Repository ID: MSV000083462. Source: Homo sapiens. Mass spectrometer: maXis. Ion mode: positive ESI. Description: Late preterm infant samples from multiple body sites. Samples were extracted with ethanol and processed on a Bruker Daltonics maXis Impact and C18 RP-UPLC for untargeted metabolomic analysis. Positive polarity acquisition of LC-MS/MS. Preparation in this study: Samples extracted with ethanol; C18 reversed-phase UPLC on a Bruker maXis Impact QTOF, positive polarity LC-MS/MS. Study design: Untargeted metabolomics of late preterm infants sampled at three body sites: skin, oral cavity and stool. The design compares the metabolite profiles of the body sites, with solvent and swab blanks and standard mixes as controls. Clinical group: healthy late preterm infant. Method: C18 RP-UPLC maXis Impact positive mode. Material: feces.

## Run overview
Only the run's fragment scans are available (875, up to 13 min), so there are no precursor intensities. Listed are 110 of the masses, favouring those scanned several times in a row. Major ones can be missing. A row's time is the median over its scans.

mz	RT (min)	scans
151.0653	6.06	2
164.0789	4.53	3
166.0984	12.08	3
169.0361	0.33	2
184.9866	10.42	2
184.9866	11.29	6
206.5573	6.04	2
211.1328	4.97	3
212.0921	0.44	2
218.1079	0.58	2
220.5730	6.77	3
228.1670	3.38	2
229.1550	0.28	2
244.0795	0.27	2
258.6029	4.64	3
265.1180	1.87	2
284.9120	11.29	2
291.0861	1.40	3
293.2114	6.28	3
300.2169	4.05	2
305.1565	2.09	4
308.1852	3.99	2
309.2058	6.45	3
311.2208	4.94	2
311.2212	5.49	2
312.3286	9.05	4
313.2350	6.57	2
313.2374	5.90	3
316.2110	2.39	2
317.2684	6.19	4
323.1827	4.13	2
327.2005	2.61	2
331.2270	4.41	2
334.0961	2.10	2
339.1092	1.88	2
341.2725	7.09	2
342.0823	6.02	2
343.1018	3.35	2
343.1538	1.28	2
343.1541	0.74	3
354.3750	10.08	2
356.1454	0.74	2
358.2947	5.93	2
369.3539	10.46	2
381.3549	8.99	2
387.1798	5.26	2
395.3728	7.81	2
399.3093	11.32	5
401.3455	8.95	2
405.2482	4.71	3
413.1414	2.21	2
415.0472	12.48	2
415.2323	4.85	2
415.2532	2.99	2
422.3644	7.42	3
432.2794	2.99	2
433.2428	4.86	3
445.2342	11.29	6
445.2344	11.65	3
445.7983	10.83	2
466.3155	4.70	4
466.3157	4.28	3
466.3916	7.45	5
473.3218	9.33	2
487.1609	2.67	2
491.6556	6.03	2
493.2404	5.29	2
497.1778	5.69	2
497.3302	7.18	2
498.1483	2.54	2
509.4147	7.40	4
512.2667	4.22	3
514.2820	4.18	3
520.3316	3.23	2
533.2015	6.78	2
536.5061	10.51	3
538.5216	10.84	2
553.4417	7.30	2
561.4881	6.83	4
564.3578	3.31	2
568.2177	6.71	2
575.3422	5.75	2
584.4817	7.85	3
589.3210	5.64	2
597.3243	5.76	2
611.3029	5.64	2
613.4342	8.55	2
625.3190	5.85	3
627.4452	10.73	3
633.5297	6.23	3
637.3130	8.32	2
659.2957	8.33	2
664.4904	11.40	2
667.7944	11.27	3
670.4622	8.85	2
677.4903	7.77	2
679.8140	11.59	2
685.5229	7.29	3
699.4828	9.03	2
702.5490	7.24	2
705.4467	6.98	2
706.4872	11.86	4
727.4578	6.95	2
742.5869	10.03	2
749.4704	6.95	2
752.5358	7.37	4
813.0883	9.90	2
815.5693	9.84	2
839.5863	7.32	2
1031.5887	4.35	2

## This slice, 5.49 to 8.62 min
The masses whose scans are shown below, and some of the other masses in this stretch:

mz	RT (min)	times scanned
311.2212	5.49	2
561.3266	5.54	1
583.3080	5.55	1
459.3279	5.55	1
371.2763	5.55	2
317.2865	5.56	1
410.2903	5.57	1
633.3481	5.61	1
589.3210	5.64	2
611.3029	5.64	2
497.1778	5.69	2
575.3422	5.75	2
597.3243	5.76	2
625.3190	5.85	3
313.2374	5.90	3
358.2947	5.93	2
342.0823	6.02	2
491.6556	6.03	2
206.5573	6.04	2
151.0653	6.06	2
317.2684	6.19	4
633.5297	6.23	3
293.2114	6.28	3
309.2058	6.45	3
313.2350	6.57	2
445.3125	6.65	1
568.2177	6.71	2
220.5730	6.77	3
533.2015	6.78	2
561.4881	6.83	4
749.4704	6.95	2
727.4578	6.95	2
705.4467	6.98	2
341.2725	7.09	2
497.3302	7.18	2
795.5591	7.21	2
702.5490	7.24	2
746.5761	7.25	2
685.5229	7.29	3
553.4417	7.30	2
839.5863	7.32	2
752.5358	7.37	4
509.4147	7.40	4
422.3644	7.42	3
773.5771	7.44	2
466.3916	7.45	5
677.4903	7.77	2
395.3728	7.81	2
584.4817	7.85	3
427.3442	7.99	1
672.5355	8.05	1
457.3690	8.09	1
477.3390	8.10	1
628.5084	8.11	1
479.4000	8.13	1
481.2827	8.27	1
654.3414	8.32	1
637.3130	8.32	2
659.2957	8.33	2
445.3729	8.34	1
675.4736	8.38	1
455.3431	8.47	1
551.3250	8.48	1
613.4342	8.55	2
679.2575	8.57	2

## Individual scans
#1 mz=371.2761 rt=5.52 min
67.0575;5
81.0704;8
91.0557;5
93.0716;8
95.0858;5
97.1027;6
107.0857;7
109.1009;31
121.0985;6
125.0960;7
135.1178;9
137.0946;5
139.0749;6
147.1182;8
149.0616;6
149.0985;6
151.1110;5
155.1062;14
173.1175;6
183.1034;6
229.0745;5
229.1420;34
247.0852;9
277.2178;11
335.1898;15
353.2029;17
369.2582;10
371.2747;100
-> Low-mass fragments fit 135.1178 C10H15+, 109.1009 C8H13+, 107.0857 C8H11+, 95.0858 C7H11+, 81.0704 C6H9+.

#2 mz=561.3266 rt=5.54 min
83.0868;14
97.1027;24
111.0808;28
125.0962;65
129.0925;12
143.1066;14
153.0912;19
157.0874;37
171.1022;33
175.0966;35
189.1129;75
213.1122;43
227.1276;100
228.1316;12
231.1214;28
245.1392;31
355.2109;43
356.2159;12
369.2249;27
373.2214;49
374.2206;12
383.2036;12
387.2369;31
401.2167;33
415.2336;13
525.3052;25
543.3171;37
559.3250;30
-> Best ion formula, uncertain: C28H49O11+.
Peak formulas, by exact mass: 543.3171: C28H47O10+ loss of H2O | 525.3052: C28H45O9+ loss of 2 H2O | 415.2336: C21H35O8+ | 401.2167: C20H33O8+ | 387.2369: C20H35O7+ | 373.2214: C19H33O7+ | 355.2109: C19H31O6+ | 245.1392: C12H21O5+ | 227.1276: C12H19O4+ | 213.1122: C11H17O4+ | 189.1129: C9H17O4+ | 175.0966: C8H15O4+ | 171.1022: C9H15O3+ | 153.0912: C9H13O2+ | 143.1066: C8H15O2+ | 125.0962: C8H13O+ | 111.0808: C7H11O+

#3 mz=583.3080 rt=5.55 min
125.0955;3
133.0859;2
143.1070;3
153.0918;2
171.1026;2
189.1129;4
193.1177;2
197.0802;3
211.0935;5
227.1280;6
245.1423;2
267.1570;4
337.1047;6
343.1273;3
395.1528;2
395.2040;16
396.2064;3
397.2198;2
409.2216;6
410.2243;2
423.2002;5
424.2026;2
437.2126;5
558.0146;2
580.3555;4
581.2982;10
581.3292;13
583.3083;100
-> C28H48NaO11+; most likely C28H48O11 as [M+Na]+. No structure assigned.
Peak formulas, by exact mass: 583.3083: C28H48NaO11+ (precursor) | 437.2126: C21H34NaO8+ | 423.2002: C20H32NaO8+ | 397.2198: C19H34NaO7+ | 395.2040: C19H32NaO7+ | 267.1570: C13H24NaO4+ | 227.1280: C12H19O4+ | 211.0935: C9H16NaO4+ | 197.0802: C10H13O4+ | 189.1129: C9H17O4+ | 171.1026: C9H15O3+ | 153.0918: C9H13O2+ | 143.1070: C8H15O2+ | 133.0859: C6H13O3+ | 125.0955: C8H13O+

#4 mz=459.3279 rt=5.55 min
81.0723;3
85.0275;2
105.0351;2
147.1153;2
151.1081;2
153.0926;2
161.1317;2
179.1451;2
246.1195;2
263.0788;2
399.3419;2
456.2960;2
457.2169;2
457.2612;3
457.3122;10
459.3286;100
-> Low-mass fragments fit 161.1317 C12H17+, 85.0275 C4H5O2+.

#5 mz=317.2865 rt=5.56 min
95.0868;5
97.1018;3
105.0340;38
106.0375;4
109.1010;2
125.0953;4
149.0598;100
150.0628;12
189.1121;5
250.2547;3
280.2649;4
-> Best ion formula, uncertain: C18H38NO3+. What was isolated is the M+1 isotope of that ion.

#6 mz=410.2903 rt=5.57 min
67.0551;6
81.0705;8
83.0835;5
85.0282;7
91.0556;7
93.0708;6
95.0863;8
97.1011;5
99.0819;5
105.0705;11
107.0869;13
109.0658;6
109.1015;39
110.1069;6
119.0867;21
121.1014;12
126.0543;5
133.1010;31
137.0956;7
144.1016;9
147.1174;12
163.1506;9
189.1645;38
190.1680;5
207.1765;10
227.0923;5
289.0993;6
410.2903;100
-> C23H40NO5+; most likely C23H39NO5 as [M+H]+. No structure assigned.
Peak formulas, by exact mass: 410.2903: C23H40NO5+ (precursor) | 227.0923: C11H15O5+ | 189.1645: C14H21+ | 147.1174: C11H15+ | 144.1016: C7H14NO2+ | 137.0956: C9H13O+ | 133.1010: C10H13+ | 126.0543: C6H8NO2+ | 121.1014: C9H13+ | 109.1015: C8H13+ | 109.0658: C7H9O+ | 105.0705: C8H9+ | 97.1011: C7H13+ | 95.0863: C7H11+ | 93.0708: C7H9+ | 85.0282: C4H5O2+ | 81.0705: C6H9+ | 67.0551: C5H7+

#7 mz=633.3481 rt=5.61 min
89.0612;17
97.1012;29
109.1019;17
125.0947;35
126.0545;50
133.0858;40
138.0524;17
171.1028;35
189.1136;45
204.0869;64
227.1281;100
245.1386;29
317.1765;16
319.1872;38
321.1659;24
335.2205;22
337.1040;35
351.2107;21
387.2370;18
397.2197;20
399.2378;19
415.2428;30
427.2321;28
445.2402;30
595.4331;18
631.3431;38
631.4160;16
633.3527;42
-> Best ion formula, uncertain: C31H53O13+. A better scan would help confirm this.

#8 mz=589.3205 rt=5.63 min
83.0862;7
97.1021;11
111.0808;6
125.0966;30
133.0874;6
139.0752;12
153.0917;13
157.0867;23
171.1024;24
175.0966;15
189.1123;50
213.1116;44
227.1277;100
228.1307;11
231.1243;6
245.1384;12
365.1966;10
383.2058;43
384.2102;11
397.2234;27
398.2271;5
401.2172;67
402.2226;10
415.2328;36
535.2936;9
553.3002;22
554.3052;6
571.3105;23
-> Best ion formula, uncertain: C29H49O12+.
Peak formulas, by exact mass: 571.3105: C29H47O11+ loss of H2O | 553.3002: C29H45O10+ loss of 2 H2O | 535.2936: C29H43O9+ loss of 3 H2O | 415.2328: C21H35O8+ | 401.2172: C20H33O8+ | 397.2234: C21H33O7+ | 383.2058: C20H31O7+ | 365.1966: C20H29O6+ | 245.1384: C12H21O5+ | 227.1277: C12H19O4+ | 213.1116: C11H17O4+ | 189.1123: C9H17O4+ | 175.0966: C8H15O4+ | 171.1024: C9H15O3+ | 157.0867: C8H13O3+ | 153.0917: C9H13O2+ | 139.0752: C8H11O2+ | 125.0966: C8H13O+ | 111.0808: C7H11O+ | 97.1021: C7H13+ | 83.0862: C6H11+

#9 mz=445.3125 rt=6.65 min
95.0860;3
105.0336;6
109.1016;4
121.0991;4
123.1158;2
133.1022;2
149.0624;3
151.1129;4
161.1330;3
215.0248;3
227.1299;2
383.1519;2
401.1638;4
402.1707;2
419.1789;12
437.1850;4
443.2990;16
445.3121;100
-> Low-mass fragments fit 161.1330 C12H17+, 133.1022 C10H13+, 109.1016 C8H13+, 95.0860 C7H11+.

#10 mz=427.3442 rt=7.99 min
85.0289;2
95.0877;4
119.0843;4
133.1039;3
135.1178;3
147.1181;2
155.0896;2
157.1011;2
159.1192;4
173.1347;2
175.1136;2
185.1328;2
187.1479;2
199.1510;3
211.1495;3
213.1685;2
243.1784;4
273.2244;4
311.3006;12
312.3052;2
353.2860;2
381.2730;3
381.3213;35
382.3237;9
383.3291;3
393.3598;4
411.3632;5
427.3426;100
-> Low-mass fragments fit 157.1011 C12H13+, 135.1178 C10H15+, 85.0289 C4H5O2+.

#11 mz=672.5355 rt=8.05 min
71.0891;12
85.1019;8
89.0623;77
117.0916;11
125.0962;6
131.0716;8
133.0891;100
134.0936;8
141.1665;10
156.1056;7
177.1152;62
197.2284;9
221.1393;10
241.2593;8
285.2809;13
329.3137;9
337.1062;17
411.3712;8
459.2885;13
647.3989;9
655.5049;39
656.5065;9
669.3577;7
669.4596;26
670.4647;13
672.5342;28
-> Best ion formula, uncertain: C38H74NO8+. A better scan would help confirm this.

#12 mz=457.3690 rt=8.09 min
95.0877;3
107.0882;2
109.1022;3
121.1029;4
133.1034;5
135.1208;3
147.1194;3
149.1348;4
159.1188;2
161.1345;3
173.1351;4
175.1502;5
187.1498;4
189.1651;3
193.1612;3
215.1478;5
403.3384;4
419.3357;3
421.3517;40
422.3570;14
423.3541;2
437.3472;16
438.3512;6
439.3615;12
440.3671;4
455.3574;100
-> Formula candidates: C27H53O3S+ 0.23.

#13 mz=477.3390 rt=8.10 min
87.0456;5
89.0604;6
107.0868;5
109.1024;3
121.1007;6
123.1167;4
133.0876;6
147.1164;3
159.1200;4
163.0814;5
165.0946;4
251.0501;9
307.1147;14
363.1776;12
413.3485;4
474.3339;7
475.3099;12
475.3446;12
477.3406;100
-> Low-mass fragments fit 147.1164 C11H15+, 123.1167 C9H15+, 121.1007 C9H13+, 89.0604 C4H9O2+. Commonly read as 89.0604 (polyethylene glycol unit), though other structures fit.

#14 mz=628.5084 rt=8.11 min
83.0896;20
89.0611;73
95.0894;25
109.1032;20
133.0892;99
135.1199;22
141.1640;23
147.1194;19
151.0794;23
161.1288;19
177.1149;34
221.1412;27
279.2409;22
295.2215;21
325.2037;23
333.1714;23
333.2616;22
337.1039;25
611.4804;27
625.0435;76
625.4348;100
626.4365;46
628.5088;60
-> Precursor loses NH3 to 611.4804. Low-mass fragments fit 141.1640 C10H21+.

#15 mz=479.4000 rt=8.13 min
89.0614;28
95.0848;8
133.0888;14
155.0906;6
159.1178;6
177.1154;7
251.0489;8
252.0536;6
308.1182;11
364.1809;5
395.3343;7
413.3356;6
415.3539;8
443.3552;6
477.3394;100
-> Low-mass fragments fit 159.1178 C12H15+, 95.0848 C7H11+.

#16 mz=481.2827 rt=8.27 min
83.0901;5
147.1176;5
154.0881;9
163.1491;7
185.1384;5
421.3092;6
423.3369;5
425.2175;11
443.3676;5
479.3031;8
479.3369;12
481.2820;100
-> Best ion formula, uncertain: C32H37N2O2+. A better scan would help confirm this.

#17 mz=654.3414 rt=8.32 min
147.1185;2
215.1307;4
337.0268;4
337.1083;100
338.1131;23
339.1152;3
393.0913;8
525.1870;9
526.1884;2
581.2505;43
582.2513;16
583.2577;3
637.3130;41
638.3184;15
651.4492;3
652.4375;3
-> Formula candidates: C40H48NO7+ 0.65; C32H52N3O9S+ 0.10. If C40H48NO7+: assigned product ions: 637.3130 C40H45O7+, 581.2505 C36H37O7+, 337.1083 C20H17O5+.

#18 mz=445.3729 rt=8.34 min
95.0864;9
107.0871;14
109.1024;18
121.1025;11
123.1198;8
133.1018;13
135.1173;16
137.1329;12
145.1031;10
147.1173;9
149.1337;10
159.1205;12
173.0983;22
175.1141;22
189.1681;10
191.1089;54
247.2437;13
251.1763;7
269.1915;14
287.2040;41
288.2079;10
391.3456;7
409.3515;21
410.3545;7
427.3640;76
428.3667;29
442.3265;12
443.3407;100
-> Precursor loses H2O to 427.3640, 2 H2O to 409.3515. Low-mass fragments fit 147.1173 C11H15+, 137.1329 C10H17+, 135.1173 C10H15+, 133.1018 C10H13+, 95.0864 C7H11+.

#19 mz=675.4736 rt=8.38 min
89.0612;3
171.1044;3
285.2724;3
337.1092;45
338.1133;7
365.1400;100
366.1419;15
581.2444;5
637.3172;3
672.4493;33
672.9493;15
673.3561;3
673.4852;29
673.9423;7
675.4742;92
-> Formula candidates: C40H68O6P+ 0.25.

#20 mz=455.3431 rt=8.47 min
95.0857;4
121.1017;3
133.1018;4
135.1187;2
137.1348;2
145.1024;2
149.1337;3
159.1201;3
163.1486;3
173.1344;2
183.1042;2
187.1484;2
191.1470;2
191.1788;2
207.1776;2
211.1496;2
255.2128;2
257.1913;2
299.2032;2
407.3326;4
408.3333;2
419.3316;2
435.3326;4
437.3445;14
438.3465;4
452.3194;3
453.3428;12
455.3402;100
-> Low-mass fragments fit 163.1486 C12H19+, 133.1018 C10H13+, 121.1017 C9H13+, 95.0857 C7H11+.

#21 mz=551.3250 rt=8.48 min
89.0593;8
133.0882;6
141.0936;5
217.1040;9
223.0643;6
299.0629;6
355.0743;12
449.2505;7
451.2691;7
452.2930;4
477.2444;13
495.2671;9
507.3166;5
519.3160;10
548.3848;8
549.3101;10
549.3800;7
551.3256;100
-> Best ion formula, uncertain: C33H44FN2O4+. A better scan would help confirm this.
Peak formulas, by exact mass: 551.3256: C33H44FN2O4+ (precursor) | 507.3166: C32H42FNO3+• | 495.2671: C29H36FN2O4+ loss of C4H8 | 477.2444: C30H34FO4+ loss of C3H10N2 | 451.2691: C32H34FN+• | 449.2505: C29H34FO3+ | 223.0643: C11H10FNO3+•
Ranked candidates for C33H43FN2O4 [M+H]+: Cc1nc2c(cc(C3CCC(C)(C)CC3)n2C)c(-c2cc(F)c3c(c2C)CCCO3)c1C(OC(C)(C)C)C(=O)O 27% | none of these 73%

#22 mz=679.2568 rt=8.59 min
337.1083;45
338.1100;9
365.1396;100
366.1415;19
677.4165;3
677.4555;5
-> Formula candidates: C33H43O15+ 0.49; C31H44NaO15+ 0.23.

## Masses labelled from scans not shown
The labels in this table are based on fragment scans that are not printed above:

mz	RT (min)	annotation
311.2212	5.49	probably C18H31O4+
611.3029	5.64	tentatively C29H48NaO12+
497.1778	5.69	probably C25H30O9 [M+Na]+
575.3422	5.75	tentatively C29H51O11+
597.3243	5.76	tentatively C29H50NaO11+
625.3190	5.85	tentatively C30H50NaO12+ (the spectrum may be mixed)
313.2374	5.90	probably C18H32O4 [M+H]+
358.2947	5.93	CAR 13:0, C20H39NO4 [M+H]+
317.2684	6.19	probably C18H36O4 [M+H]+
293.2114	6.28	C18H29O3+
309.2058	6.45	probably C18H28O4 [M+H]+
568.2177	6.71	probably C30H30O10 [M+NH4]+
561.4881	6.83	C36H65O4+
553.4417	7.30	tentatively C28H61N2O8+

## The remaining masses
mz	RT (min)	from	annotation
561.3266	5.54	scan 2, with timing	probably [M+H]+ of the molecule that gives 583.3080 (C28H48O11)
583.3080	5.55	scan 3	probably C28H48O11 [M+Na]+
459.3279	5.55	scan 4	unknown
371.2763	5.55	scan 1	unknown
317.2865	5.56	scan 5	perhaps an isotope peak of C18H38NO3+
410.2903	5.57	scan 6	probably C23H39NO5 [M+H]+
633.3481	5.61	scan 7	tentatively C31H53O13+
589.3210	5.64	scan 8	tentatively C29H49O12+
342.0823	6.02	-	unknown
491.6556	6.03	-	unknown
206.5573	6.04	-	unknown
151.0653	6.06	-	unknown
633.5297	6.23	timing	probably [2M+H]+ of the molecule that gives 317.2684 (C18H36O4)
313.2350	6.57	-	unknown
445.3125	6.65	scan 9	unknown
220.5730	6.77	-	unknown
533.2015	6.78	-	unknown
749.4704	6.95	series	likely an ethoxylated polymer, one of a series 44.026 Da apart in neutral mass
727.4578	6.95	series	likely an ethoxylated polymer, one of a series 44.026 Da apart in neutral mass
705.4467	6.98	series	likely an ethoxylated polymer, one of a series 44.026 Da apart in neutral mass
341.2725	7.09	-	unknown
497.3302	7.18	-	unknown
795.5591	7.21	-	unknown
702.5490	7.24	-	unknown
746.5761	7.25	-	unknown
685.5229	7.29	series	likely an ethoxylated polymer, one of a series 44.026 Da apart in neutral mass
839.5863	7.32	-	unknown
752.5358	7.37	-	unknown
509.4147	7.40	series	likely an ethoxylated polymer, one of a series 44.026 Da apart in neutral mass
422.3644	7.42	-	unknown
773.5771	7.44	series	likely an ethoxylated polymer, one of a series 44.026 Da apart in neutral mass
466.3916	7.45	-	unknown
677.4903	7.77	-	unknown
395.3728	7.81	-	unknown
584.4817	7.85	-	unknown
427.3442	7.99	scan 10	unknown
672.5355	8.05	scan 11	tentatively C38H74NO8+
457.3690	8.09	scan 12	unknown
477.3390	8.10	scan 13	unknown
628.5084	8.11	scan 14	unknown
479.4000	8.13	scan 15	unknown
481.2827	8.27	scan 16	tentatively C32H37N2O2+
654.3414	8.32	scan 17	unknown
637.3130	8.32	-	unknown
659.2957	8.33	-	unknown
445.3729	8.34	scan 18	unknown
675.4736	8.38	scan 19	unknown
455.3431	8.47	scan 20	unknown
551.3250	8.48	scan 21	tentatively C33H44FN2O4+
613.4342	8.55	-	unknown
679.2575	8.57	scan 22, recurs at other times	unknown (perhaps background, or a peak's tail)

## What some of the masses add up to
- At 5.55 min, 2 masses probably come from one molecule, C28H48O11: 583.3080 [M+Na]+ and 561.3266 [M+H]+.
- At 6.19 min, 2 masses probably come from one molecule, C18H36O4: 317.2684 [M+H]+ and 633.5297 [2M+H]+.